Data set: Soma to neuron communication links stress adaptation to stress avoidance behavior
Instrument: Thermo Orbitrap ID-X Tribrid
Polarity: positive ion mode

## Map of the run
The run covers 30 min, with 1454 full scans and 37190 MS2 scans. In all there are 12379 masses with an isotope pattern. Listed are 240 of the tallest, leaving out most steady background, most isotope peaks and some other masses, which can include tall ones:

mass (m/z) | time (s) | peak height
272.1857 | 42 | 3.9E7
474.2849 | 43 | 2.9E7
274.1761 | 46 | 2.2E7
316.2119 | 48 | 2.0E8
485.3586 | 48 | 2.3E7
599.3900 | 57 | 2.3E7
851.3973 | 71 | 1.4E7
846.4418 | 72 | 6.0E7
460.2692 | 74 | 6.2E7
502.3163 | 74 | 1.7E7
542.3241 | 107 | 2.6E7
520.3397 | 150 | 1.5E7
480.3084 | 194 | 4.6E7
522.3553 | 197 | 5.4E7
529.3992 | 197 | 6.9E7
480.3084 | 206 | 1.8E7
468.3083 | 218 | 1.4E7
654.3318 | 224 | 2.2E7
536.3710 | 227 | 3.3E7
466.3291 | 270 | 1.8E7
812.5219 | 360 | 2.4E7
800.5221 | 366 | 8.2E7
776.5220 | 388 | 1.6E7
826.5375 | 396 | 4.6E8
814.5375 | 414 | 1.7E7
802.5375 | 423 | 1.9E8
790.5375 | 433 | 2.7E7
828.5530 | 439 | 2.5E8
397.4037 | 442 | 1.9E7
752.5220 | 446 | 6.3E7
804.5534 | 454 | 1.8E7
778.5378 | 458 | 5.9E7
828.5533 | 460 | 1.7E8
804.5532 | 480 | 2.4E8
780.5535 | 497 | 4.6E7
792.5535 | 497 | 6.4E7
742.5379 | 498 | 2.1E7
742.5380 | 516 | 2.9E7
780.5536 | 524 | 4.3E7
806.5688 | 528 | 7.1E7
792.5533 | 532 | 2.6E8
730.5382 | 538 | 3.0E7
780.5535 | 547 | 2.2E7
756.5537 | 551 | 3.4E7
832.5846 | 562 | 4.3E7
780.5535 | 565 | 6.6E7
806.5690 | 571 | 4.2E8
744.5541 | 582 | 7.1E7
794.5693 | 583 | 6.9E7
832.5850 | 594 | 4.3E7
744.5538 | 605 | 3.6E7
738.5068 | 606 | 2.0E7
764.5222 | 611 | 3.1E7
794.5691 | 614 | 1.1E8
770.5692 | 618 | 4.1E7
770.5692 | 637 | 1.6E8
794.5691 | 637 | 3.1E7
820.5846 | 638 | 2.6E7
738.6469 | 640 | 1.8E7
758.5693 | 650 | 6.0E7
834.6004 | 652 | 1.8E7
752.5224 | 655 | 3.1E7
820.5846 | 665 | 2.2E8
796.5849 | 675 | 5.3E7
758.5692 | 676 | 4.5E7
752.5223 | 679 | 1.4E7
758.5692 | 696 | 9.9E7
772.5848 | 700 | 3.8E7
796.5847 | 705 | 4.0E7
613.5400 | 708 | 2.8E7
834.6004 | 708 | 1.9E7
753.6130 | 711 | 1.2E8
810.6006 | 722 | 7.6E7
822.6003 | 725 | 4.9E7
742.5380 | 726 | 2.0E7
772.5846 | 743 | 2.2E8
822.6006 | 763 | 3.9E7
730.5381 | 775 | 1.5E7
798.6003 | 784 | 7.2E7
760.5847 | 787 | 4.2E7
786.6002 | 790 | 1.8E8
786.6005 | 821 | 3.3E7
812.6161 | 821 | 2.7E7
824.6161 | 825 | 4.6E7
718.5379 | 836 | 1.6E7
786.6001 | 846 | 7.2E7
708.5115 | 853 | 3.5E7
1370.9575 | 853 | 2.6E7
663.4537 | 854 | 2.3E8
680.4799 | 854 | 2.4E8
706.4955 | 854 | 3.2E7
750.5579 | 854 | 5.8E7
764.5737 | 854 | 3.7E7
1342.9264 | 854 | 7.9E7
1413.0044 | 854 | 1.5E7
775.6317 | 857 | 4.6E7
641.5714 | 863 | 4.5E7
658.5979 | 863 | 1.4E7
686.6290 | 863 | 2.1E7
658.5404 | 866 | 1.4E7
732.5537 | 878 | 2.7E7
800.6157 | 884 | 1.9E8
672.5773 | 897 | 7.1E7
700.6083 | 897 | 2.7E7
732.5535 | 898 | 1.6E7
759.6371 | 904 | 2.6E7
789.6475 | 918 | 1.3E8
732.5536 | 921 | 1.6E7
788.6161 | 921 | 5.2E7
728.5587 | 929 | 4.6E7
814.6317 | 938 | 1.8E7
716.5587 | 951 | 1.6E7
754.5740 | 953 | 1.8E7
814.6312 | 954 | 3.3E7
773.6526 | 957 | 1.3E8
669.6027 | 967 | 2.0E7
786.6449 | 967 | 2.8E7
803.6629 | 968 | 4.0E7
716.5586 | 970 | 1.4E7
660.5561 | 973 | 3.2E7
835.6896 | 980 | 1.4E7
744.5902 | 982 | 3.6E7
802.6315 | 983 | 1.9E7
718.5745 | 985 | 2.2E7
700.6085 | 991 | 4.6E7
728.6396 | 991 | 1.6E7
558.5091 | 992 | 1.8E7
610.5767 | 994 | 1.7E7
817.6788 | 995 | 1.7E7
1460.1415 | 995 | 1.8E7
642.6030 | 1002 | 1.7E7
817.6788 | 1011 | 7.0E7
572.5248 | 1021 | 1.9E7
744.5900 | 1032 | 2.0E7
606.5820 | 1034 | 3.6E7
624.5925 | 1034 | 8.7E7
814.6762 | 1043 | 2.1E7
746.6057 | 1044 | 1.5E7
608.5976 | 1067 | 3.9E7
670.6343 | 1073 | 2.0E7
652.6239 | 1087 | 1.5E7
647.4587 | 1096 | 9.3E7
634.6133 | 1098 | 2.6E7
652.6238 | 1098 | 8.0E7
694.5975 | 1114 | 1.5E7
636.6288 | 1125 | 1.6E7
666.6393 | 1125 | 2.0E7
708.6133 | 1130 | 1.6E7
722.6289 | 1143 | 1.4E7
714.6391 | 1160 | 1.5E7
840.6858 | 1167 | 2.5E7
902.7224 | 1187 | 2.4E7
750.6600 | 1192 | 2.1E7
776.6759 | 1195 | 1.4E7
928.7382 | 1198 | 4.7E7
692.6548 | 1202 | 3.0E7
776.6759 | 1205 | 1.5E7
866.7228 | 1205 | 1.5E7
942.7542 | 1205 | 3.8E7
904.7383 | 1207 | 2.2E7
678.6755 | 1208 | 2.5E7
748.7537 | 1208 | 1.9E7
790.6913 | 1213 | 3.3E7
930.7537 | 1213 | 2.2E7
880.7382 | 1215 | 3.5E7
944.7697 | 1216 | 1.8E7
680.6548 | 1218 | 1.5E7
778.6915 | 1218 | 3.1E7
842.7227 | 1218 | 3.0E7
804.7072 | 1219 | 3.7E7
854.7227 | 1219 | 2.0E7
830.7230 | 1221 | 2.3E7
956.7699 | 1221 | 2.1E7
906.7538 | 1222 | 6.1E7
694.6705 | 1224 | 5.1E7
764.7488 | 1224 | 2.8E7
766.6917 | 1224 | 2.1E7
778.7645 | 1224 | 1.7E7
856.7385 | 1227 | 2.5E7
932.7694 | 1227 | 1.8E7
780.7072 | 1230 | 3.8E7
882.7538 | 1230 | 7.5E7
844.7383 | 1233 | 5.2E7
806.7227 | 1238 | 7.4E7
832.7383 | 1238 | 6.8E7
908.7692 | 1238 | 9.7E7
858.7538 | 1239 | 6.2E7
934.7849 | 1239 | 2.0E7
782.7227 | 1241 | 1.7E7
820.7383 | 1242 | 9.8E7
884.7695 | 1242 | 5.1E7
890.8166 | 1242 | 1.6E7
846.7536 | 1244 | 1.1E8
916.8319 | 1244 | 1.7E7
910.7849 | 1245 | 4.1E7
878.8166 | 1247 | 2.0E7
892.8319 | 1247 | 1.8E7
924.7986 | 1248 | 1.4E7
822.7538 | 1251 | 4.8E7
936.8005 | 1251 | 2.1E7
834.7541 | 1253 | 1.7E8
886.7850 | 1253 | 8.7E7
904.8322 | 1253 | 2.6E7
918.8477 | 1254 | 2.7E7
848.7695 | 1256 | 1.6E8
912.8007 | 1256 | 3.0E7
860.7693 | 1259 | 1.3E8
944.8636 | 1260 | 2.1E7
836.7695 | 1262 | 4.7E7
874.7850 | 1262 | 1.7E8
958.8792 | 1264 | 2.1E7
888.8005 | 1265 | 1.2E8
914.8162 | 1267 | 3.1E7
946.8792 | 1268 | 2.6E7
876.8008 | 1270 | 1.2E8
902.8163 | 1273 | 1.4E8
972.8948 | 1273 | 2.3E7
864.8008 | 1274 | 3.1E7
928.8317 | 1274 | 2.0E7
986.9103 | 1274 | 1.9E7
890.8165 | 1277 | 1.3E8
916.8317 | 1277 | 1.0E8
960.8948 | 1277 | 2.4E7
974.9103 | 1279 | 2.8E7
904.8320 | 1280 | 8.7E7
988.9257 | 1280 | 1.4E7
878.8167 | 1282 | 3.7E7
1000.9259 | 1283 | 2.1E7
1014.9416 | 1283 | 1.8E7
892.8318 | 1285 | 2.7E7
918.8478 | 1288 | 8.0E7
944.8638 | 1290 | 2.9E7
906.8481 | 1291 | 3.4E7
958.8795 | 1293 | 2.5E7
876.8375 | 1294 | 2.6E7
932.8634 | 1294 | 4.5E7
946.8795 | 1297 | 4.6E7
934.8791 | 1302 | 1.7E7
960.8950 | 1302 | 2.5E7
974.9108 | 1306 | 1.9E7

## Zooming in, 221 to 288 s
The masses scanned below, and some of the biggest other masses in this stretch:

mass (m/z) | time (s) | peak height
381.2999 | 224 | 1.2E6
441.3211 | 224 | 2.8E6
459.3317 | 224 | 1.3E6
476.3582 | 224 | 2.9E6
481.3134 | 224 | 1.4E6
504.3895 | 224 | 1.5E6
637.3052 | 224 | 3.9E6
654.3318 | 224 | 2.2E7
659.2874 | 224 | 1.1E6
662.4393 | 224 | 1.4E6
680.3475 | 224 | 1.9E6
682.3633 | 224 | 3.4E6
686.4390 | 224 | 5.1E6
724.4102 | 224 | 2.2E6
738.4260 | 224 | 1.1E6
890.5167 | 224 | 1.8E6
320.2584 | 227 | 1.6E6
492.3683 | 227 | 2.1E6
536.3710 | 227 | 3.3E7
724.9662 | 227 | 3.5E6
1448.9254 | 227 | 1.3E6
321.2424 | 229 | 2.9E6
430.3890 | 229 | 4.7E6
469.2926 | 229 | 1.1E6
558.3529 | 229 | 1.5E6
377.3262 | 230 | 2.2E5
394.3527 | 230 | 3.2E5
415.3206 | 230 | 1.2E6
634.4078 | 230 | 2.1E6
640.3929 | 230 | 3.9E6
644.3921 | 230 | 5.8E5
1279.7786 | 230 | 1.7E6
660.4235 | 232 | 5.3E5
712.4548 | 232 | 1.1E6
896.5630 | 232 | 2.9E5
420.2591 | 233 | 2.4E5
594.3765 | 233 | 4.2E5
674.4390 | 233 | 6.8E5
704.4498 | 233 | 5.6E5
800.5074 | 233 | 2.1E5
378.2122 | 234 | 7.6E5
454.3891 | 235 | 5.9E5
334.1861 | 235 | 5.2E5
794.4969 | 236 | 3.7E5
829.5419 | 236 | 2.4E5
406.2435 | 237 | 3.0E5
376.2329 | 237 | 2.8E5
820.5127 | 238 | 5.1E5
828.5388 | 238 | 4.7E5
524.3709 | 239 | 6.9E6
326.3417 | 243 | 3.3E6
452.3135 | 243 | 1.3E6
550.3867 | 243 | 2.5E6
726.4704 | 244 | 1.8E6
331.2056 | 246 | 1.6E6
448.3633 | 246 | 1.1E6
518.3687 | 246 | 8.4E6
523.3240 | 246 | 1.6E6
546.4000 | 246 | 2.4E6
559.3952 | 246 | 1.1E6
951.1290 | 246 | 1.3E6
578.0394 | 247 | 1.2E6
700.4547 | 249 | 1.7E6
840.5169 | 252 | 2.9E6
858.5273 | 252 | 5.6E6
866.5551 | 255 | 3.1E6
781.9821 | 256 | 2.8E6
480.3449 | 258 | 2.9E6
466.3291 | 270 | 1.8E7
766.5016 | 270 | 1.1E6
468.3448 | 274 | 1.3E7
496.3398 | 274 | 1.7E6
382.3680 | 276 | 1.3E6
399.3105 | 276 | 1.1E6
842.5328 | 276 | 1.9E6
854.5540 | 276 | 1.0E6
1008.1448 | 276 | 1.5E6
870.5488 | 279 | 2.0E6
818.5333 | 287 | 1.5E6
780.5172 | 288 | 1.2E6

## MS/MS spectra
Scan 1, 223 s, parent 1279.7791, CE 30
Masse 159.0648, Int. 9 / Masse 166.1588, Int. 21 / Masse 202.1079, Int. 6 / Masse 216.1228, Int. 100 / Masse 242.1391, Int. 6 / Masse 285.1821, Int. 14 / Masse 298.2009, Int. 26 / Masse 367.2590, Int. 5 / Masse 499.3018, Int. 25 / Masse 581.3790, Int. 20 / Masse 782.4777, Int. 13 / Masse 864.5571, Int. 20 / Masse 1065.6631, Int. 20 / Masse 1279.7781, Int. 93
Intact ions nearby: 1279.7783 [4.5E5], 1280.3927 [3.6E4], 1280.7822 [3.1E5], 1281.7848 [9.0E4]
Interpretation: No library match. Formula: undetermined. Low-mass fragments fit 166.1588 C11H20N+, 159.0648 C7H11O4+.

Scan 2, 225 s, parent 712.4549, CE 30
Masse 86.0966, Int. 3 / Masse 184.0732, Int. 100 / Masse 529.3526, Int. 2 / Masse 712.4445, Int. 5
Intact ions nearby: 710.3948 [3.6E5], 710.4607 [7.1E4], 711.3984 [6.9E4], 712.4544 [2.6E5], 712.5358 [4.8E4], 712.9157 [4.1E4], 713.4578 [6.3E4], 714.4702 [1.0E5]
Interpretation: Likely the lipid PS O-32:5 (C38H66NO9P, [M+H]+).
Annotated peaks: 184.0732 = C5H15NO4P+

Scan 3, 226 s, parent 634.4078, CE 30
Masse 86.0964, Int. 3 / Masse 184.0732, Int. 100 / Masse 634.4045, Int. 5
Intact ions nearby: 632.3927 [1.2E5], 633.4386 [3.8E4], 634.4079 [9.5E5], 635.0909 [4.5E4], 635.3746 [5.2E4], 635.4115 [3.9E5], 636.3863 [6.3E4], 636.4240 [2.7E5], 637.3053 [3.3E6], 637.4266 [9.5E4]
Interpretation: A weak lead: PC 24:2;O, C32H60NO9P, [M+H]+.
Annotated peaks: 634.4045 = precursor; 184.0732 = C5H15NO4P+

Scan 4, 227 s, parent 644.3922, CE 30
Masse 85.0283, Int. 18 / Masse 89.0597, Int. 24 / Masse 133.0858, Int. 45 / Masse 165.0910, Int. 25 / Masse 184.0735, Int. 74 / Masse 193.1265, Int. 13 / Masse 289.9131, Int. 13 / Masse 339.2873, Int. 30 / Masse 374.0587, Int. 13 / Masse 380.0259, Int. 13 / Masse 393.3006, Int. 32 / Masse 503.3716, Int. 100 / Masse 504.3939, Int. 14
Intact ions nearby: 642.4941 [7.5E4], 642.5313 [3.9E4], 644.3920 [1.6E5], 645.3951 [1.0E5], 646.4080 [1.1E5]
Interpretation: Tentative composition C33H59NO9P+.
Annotated peaks: 503.3716 = C31H51O5+; 184.0735 = C5H15NO4P+; 165.0910 = C10H13O2+; 85.0283 = C4H5O2+

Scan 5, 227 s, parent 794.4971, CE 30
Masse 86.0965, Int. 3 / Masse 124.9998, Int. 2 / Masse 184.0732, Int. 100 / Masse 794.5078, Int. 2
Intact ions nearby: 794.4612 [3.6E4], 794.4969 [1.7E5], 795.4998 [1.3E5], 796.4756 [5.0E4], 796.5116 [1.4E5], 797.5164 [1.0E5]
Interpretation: Likely the lipid PS 37:6 (C43H72NO10P, [M+H]+).
Annotated peaks: 184.0732 = C5H15NO4P+

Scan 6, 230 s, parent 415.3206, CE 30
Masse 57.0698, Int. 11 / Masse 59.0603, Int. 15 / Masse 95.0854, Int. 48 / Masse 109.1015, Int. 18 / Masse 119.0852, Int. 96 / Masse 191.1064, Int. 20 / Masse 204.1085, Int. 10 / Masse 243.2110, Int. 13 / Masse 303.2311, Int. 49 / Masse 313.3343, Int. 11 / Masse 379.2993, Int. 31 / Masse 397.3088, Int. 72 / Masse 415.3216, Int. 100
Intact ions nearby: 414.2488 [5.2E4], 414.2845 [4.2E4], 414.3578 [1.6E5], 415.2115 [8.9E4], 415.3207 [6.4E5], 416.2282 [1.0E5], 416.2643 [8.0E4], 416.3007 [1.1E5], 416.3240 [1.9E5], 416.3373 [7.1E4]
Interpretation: Ion formula C27H43O3+; adduct and structure open. Likely class: Steroids and steroid derivatives.
Annotated peaks: 415.3216 = precursor; 397.3088 = C27H41O2+ (H2O lost); 379.2993 = C27H39O+ (2 H2O lost); 303.2311 = C20H31O2+; 243.2110 = C18H27+; 191.1064 = C12H15O2+; 119.0852 = C9H11+; 109.1015 = C8H13+; 95.0854 = C7H11+; 57.0698 = C4H9+

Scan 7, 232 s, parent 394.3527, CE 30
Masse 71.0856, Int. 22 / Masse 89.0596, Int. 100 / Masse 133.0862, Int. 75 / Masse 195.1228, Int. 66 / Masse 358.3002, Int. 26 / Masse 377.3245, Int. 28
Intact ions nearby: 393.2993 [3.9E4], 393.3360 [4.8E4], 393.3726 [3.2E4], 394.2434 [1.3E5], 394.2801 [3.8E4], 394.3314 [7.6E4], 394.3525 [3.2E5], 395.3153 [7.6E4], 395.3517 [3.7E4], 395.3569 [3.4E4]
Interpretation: C21H48NO5+; most likely C21H44O5 as [M+NH4]+. No structure assigned. Likely class: Organooxygen compounds.
Annotated peaks: 377.3245 = C21H45O5+ (NH3 lost); 195.1228 = C8H19O5+; 71.0856 = C5H11+

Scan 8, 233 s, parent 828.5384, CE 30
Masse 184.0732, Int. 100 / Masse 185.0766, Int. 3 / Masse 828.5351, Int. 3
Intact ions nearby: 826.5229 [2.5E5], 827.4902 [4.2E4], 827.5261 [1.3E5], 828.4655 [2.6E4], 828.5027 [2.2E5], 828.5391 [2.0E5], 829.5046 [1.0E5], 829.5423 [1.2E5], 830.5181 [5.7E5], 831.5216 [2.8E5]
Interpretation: [M+H]+ of C44H78NO11P; a weak lead is CCCCCC=CCC1C(=CC2OC2CCCC(=O)OC(COC(=O)CCCCCCCCCCCCCCC)COP(=O)([O-])OCC[N+](C)(C)C)C(=O)CC1O or something close to it. Likely class: Glycerophospholipids. The spectrum may be mixed.
Annotated peaks: 828.5351 = precursor; 184.0732 = C5H15NO4P+
Ranked candidates for C44H78NO11P [M+H]+: CCCCCC=CCC1C(=CC2OC2CCCC(=O)OC(COC(=O)CCCCCCCCCCCCCCC)COP(=O)([O-])OCC[N+](C)(C)C)C(=O)CC1O 0.41; CCCCCCC=CCCCCCCCC(=O)OCC(COP(=O)([O-])OCC[N+](C)(C)C)OC(=O)CCCC=CCC1C(=O)CC(O)C1C=CC(O)CCCCC 0.03; none of these 0.56

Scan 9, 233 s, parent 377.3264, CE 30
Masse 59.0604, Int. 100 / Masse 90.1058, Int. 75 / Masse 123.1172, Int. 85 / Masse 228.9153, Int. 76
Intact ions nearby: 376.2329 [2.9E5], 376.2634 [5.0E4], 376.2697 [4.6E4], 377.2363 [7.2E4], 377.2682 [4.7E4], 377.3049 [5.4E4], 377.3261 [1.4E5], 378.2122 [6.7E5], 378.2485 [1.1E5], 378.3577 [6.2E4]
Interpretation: Ion formula C21H45O5+; adduct and structure open. A better scan would help confirm this. The spectrum may be mixed.

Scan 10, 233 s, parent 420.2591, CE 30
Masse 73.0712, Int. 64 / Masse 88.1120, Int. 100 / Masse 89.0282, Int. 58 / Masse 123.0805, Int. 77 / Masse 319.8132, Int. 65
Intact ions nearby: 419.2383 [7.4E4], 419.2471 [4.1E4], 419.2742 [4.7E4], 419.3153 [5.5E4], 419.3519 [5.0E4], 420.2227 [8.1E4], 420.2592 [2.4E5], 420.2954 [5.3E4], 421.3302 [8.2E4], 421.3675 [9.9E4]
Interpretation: Tentative composition C20H38NO8+. A better scan would help confirm this.

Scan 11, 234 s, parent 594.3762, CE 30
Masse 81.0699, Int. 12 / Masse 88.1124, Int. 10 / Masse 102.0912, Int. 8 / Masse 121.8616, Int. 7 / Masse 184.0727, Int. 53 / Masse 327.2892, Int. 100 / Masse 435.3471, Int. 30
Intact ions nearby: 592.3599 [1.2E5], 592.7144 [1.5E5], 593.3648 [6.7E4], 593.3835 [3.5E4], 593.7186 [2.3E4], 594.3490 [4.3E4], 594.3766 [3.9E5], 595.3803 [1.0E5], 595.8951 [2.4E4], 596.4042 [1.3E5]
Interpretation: C29H57NO9P+; most likely C29H56NO9P as [M+H]+. No structure assigned. Likely class: Glycerophospholipids.
Annotated peaks: 435.3471 = C27H47O4+; 327.2892 = C20H39O3+; 184.0727 = C5H15NO4P+; 102.0912 = C5H12NO+; 88.1124 = C5H14N+; 81.0699 = C6H9+

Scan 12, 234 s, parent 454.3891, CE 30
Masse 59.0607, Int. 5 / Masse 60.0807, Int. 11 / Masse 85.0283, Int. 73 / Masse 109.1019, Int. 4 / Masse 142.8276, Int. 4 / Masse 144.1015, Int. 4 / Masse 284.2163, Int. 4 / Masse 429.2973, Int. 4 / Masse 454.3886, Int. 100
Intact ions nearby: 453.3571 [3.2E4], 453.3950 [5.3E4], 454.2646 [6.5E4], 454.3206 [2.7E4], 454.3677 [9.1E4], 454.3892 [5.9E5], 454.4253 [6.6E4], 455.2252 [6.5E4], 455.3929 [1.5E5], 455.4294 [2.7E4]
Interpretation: Ion formula C27H52NO4+; adduct and structure open. Likely class: Fatty Acyls.
Annotated peaks: 454.3886 = precursor; 144.1015 = C7H14NO2+; 109.1019 = C8H13+; 85.0283 = C4H5O2+; 60.0807 = C3H10N+

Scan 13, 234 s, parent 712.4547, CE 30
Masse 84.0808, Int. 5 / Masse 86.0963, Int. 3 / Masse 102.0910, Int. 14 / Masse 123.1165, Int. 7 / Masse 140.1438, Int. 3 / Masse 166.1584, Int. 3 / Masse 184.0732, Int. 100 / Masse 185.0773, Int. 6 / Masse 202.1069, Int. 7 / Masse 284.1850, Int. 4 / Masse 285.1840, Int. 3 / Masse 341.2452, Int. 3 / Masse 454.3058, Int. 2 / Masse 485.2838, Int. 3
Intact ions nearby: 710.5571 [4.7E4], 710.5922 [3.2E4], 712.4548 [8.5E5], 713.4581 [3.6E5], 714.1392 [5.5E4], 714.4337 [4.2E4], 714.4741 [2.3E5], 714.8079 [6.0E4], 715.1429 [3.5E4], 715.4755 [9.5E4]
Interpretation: Tentative composition C38H67NO9P+.
Annotated peaks: 202.1069 = C9H16NO4+; 184.0732 = C5H15NO4P+; 123.1165 = C9H15+; 102.0910 = C5H12NO+; 84.0808 = C5H10N+

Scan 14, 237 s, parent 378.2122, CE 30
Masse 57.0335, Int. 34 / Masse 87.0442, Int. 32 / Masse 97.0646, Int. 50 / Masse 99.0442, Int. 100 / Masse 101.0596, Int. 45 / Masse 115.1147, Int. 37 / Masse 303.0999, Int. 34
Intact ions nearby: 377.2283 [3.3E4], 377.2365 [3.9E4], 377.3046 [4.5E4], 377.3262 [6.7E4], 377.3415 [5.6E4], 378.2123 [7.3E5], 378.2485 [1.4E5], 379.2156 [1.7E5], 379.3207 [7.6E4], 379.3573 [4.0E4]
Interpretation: C17H32NO8+; most likely C17H28O8 as [M+NH4]+. No structure assigned. A better scan would help confirm this.
Annotated peaks: 101.0596 = C5H9O2+; 99.0442 = C5H7O2+; 97.0646 = C6H9O+; 87.0442 = C4H7O2+; 57.0335 = C3H5O+
Ranked candidates for C17H28O8 [M+NH4]+: C(OCC(COCC1CO1)(COCC1CO1)COCC1CO1)C1CO1 0.34; CCC(=O)OCC(COC(=O)CC)(COC(=O)CC)COC(=O)CC 0.05; none of these 0.61

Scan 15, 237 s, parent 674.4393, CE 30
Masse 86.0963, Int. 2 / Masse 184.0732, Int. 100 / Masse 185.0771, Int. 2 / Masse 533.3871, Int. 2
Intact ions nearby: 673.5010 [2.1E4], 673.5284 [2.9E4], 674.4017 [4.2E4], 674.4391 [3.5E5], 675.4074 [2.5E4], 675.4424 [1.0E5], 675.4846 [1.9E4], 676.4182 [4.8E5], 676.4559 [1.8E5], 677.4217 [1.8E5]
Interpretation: Tentative composition C35H65NO9P+. Likely class: Glycerophospholipids.
Annotated peaks: 184.0732 = C5H15NO4P+

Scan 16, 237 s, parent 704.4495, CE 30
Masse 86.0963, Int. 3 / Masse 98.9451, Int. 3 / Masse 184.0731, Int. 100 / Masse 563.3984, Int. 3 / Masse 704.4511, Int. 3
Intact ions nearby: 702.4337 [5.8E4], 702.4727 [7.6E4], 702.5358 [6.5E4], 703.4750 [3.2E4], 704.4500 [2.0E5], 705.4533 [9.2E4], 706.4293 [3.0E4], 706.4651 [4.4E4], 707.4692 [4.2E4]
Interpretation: A weak lead: PC 28:3;O2, C36H66NO10P, [M+H]+.
Annotated peaks: 704.4511 = precursor; 184.0731 = C5H15NO4P+

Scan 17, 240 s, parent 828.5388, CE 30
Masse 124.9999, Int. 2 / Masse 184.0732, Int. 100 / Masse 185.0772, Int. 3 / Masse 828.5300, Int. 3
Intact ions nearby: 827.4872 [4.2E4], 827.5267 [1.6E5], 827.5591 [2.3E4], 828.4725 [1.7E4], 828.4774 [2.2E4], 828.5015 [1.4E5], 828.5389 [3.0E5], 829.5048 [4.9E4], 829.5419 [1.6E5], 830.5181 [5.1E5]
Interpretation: [M+H]+ of C44H78NO11P; a weak lead is CCCCCC=CCC1C(=CC2OC2CCCC(=O)OC(COC(=O)CCCCCCCCCCCCCCC)COP(=O)([O-])OCC[N+](C)(C)C)C(=O)CC1O or something close to it. Likely class: Glycerophospholipids.
Annotated peaks: 828.5300 = precursor; 184.0732 = C5H15NO4P+
Ranked candidates for C44H78NO11P [M+H]+: CCCCCC=CCC1C(=CC2OC2CCCC(=O)OC(COC(=O)CCCCCCCCCCCCCCC)COP(=O)([O-])OCC[N+](C)(C)C)C(=O)CC1O 0.41; CCCCCCC=CCCCCCCCC(=O)OCC(COP(=O)([O-])OCC[N+](C)(C)C)OC(=O)CCCC=CCC1C(=O)CC(O)C1C=CC(O)CCCCC 0.03; none of these 0.56

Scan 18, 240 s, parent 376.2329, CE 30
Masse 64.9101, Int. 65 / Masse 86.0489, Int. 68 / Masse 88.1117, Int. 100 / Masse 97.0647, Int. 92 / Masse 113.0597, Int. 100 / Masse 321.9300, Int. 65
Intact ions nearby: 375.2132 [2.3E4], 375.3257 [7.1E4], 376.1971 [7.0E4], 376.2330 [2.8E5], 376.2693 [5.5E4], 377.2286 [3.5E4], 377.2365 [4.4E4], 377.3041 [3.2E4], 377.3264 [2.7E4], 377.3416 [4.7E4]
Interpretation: Tentative composition C18H34NO7+. A better scan would help confirm this.
Annotated peaks: 113.0597 = C6H9O2+; 97.0647 = C6H9O+; 88.1117 = C5H14N+

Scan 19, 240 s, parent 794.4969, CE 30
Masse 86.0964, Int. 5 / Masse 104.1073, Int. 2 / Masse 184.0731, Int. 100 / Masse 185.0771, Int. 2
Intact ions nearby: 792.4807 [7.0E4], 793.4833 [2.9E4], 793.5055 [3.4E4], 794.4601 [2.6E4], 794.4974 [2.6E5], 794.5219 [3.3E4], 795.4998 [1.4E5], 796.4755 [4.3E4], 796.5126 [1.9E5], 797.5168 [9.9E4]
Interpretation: Likely the lipid PS 37:6 (C43H72NO10P, [M+H]+).
Annotated peaks: 184.0731 = C5H15NO4P+; 86.0964 = C5H12N+

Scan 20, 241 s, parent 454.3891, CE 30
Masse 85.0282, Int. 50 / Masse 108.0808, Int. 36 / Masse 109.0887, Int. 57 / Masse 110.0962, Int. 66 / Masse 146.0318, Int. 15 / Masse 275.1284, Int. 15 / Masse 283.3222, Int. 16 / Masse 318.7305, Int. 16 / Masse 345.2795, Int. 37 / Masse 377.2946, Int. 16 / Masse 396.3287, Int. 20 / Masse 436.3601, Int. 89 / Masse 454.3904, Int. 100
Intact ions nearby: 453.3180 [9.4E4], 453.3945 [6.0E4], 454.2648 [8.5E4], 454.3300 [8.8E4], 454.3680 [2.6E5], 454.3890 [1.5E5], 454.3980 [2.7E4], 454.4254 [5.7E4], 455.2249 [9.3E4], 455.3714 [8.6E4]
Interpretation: Tentative composition C27H52NO4+. A better scan would help confirm this. The spectrum may be mixed.
Annotated peaks: 454.3904 = precursor; 110.0962 = C7H12N+; 108.0808 = C7H10N+; 85.0282 = C4H5O2+

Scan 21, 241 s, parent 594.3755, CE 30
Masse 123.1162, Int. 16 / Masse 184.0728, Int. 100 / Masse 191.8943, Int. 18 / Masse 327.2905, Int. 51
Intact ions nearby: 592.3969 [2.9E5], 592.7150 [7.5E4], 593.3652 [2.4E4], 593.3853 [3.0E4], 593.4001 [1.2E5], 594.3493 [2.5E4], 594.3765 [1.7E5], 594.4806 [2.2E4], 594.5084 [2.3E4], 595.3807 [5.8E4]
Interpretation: Likely the lipid PS O-23:1 (C29H56NO9P, [M+H]+).
Annotated peaks: 184.0728 = C5H15NO4P+; 123.1162 = C9H15+

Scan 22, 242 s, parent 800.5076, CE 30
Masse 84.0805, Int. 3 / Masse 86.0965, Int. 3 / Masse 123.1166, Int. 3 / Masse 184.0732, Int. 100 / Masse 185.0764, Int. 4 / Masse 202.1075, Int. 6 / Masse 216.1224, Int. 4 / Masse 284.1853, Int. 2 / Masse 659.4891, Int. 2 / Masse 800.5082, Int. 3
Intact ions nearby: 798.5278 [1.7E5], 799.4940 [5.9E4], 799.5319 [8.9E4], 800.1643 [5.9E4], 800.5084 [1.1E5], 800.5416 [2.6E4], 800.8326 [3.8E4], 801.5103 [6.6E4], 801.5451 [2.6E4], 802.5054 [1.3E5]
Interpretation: Ion formula C42H75NO11P+; adduct and structure open.
Annotated peaks: 800.5082 = precursor; 202.1075 = C9H16NO4+; 184.0732 = C5H15NO4P+

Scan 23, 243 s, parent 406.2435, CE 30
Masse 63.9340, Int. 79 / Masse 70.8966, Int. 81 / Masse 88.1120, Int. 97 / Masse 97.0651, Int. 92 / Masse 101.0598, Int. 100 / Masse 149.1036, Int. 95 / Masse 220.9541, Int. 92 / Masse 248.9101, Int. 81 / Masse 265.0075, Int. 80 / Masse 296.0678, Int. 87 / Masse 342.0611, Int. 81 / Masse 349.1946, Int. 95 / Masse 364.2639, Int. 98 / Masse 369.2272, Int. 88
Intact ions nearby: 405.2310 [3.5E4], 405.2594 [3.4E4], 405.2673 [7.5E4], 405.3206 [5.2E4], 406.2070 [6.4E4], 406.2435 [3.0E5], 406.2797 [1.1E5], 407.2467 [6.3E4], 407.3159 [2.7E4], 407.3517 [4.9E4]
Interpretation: Tentative composition C19H36NO8+. Some main peaks are unassigned, so the spectrum may be mixed.

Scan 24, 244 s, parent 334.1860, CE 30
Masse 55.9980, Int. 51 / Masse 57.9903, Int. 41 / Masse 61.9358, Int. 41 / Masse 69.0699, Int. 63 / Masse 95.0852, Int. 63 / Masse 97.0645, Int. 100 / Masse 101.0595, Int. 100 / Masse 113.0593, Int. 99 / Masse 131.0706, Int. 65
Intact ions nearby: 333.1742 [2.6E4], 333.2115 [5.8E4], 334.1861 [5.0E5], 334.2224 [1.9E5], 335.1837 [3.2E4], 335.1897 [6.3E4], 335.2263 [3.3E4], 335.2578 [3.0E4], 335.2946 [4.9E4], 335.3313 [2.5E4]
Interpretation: C15H28NO7+; most likely C15H24O7 as [M+NH4]+. No structure assigned. A better scan would help confirm this.
Annotated peaks: 131.0706 = C6H11O3+; 113.0593 = C6H9O2+; 101.0595 = C5H9O2+; 97.0645 = C6H9O+; 95.0852 = C7H11+; 69.0699 = C5H9+

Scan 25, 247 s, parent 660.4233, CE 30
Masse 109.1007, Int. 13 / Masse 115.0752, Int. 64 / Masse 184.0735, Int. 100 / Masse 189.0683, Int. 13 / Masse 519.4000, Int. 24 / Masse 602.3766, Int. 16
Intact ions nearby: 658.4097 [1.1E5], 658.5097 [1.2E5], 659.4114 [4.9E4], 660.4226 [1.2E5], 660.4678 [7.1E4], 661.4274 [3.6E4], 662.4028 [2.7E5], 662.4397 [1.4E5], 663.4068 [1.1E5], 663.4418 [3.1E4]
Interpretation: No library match. Formula: undetermined. Low-mass fragments fit 115.0752 C6H11O2+, 109.1007 C8H13+.

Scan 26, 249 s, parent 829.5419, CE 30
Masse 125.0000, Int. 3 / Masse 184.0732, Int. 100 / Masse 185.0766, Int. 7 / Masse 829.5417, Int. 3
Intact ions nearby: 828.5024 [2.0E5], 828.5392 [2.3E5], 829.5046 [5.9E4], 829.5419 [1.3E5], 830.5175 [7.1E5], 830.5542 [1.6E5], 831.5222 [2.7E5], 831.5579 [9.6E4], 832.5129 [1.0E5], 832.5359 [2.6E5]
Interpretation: Tentative composition C44H79NO11P+. Likely class: Glycerophospholipids. What was isolated is the M+1 isotope of that ion.

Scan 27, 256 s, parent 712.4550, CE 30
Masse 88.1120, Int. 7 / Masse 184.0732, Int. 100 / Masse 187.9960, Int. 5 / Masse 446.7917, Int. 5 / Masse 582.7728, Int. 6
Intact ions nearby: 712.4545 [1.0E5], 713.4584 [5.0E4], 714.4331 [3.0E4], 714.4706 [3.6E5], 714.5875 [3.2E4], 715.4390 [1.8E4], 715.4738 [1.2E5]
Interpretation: A weak lead: PS O-32:5, C38H66NO9P, [M+H]+. A better scan would help confirm this.
Annotated peaks: 187.9960 = C2H7NO7P+; 184.0732 = C5H15NO4P+; 88.1120 = C5H14N+

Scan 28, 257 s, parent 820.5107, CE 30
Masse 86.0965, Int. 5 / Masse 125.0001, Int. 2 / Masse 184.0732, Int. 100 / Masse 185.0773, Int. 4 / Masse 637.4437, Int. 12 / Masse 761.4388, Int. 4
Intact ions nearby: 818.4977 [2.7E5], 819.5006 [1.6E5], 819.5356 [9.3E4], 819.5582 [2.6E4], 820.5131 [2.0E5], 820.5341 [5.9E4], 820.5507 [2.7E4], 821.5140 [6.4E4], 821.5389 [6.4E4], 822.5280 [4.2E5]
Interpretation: Tentative composition C43H76NNaO10P+. Likely class: Glycerophospholipids. Another ion of the same compound would help confirm this.
Annotated peaks: 86.0965 = C5H12N+

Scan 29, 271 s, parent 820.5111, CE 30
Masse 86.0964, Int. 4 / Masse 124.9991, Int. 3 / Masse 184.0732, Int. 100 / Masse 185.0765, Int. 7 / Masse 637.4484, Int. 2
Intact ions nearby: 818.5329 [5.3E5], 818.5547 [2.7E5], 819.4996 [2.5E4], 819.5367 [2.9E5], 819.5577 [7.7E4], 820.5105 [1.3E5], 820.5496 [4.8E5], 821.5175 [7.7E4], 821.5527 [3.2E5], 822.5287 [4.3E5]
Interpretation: Tentative composition C43H76NNaO10P+. Likely class: Glycerophospholipids. Another ion of the same compound would help confirm this. The spectrum may be mixed.

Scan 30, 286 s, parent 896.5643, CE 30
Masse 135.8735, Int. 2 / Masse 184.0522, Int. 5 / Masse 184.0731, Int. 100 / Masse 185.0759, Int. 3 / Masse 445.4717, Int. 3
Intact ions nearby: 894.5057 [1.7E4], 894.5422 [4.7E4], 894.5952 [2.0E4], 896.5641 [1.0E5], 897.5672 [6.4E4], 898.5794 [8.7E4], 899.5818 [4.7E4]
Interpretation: Tentative composition C48H83NO12P+.
Annotated peaks: 184.0731 = C5H15NO4P+

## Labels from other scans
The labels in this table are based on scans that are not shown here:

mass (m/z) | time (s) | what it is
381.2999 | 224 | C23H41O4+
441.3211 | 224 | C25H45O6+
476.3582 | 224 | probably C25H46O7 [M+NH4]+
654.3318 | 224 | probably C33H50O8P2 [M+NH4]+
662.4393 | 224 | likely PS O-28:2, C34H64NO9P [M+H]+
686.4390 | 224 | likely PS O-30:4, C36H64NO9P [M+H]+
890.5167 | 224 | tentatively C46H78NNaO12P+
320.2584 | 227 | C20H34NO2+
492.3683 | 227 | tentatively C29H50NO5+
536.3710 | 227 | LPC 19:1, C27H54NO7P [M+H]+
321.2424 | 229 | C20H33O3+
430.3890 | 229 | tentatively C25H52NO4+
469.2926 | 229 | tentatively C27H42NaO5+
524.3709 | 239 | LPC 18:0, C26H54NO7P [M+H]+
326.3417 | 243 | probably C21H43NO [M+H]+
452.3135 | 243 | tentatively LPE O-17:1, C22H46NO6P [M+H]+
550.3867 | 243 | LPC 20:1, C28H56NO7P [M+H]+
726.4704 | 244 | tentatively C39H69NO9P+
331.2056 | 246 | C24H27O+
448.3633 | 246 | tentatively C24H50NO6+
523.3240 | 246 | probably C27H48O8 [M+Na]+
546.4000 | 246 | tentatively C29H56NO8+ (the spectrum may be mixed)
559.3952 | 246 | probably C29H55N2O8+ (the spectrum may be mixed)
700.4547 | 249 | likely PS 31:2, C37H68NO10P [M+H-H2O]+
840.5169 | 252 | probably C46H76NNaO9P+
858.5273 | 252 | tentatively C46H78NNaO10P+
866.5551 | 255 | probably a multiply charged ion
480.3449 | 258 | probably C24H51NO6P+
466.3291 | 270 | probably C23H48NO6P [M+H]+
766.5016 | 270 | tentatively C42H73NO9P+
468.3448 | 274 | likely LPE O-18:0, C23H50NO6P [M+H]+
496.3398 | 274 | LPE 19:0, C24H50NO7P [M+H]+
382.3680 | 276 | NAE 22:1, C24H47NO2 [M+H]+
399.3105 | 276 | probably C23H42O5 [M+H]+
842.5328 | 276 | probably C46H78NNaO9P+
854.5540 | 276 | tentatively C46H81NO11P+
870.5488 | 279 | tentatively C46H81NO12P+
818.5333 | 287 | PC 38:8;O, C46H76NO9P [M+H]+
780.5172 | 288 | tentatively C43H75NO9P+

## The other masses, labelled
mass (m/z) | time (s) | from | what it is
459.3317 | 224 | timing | probably [M+H]+ of the molecule that gives 476.3582 (C25H46O7)
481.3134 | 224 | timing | probably [M+Na]+ of the molecule that gives 476.3582 (C25H46O7)
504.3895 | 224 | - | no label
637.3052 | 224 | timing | probably [M+H]+ of the molecule that gives 654.3318 (C33H50O8P2)
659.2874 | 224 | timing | probably [M+Na]+ of the molecule that gives 654.3318 (C33H50O8P2)
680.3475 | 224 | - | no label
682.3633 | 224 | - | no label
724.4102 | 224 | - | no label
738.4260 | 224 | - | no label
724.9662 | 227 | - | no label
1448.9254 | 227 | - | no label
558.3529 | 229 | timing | probably [M+Na]+ of the molecule that gives 536.3710 (LPC 19:1)
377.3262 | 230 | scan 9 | probably C21H45O5+ (the spectrum may be mixed)
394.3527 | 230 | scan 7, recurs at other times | probably C21H44O5 [M+NH4]+ (perhaps background, or a peak's tail)
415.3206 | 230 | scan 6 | C27H43O3+
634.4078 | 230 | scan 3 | tentatively PC 24:2;O, C32H60NO9P [M+H]+
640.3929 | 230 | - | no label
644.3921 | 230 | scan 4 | tentatively C33H59NO9P+
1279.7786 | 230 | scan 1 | no label
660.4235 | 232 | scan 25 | no label
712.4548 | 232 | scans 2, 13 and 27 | likely PS O-32:5, C38H66NO9P [M+H]+
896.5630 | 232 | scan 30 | tentatively C48H83NO12P+
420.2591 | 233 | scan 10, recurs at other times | tentatively C20H38NO8+ (perhaps background, or a peak's tail)
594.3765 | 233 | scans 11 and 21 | likely PS O-23:1, C29H56NO9P [M+H]+
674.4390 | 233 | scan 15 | tentatively C35H65NO9P+
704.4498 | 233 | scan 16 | tentatively PC 28:3;O2, C36H66NO10P [M+H]+
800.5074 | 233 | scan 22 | C42H75NO11P+
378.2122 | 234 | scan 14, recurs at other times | probably C17H28O8 [M+NH4]+ (perhaps background, or a peak's tail)
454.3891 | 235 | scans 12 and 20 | C27H52NO4+
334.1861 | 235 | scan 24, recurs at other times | probably C15H24O7 [M+NH4]+ (perhaps background, or a peak's tail)
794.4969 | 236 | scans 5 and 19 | likely PS 37:6, C43H72NO10P [M+H]+
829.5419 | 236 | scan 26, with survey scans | probably an isotope peak of 828.5388
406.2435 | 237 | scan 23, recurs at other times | tentatively C19H36NO8+ (the spectrum may be mixed) (perhaps background, or a peak's tail)
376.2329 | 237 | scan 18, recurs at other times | tentatively C18H34NO7+ (perhaps background, or a peak's tail)
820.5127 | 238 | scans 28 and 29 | tentatively C43H76NNaO10P+
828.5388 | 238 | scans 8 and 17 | tentatively CCCCCC=CCC1C(=CC2OC2CCCC(=O)OC(COC(=O)CCCCCCCCCCCCCCC)COP(=O)([O-])OCC[N+](C)(C)C)C(=O)CC1O or an isomer, C44H78NO11P [M+H]+ (the spectrum may be mixed)
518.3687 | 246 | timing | probably [M+NH4]+ of the molecule that gives 523.3240 (C27H48O8)
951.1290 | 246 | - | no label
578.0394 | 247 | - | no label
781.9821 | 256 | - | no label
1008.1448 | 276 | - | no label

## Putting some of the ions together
- At 224 s, 3 masses probably come from one molecule, C33H50O8P2: 654.3318 [M+NH4]+, 637.3052 [M+H]+ and 659.2874 [M+Na]+.
- At 224 s, 3 masses probably come from one molecule, C25H46O7: 476.3582 [M+NH4]+, 459.3317 [M+H]+ and 481.3134 [M+Na]+.
- At 227 s, 2 masses probably come from one molecule, LPC 19:1 (C27H54NO7P): 536.3710 [M+H]+ and 558.3529 [M+Na]+.
- At 246 s, 2 masses probably come from one molecule, C27H48O8: 523.3240 [M+Na]+ and 518.3687 [M+NH4]+.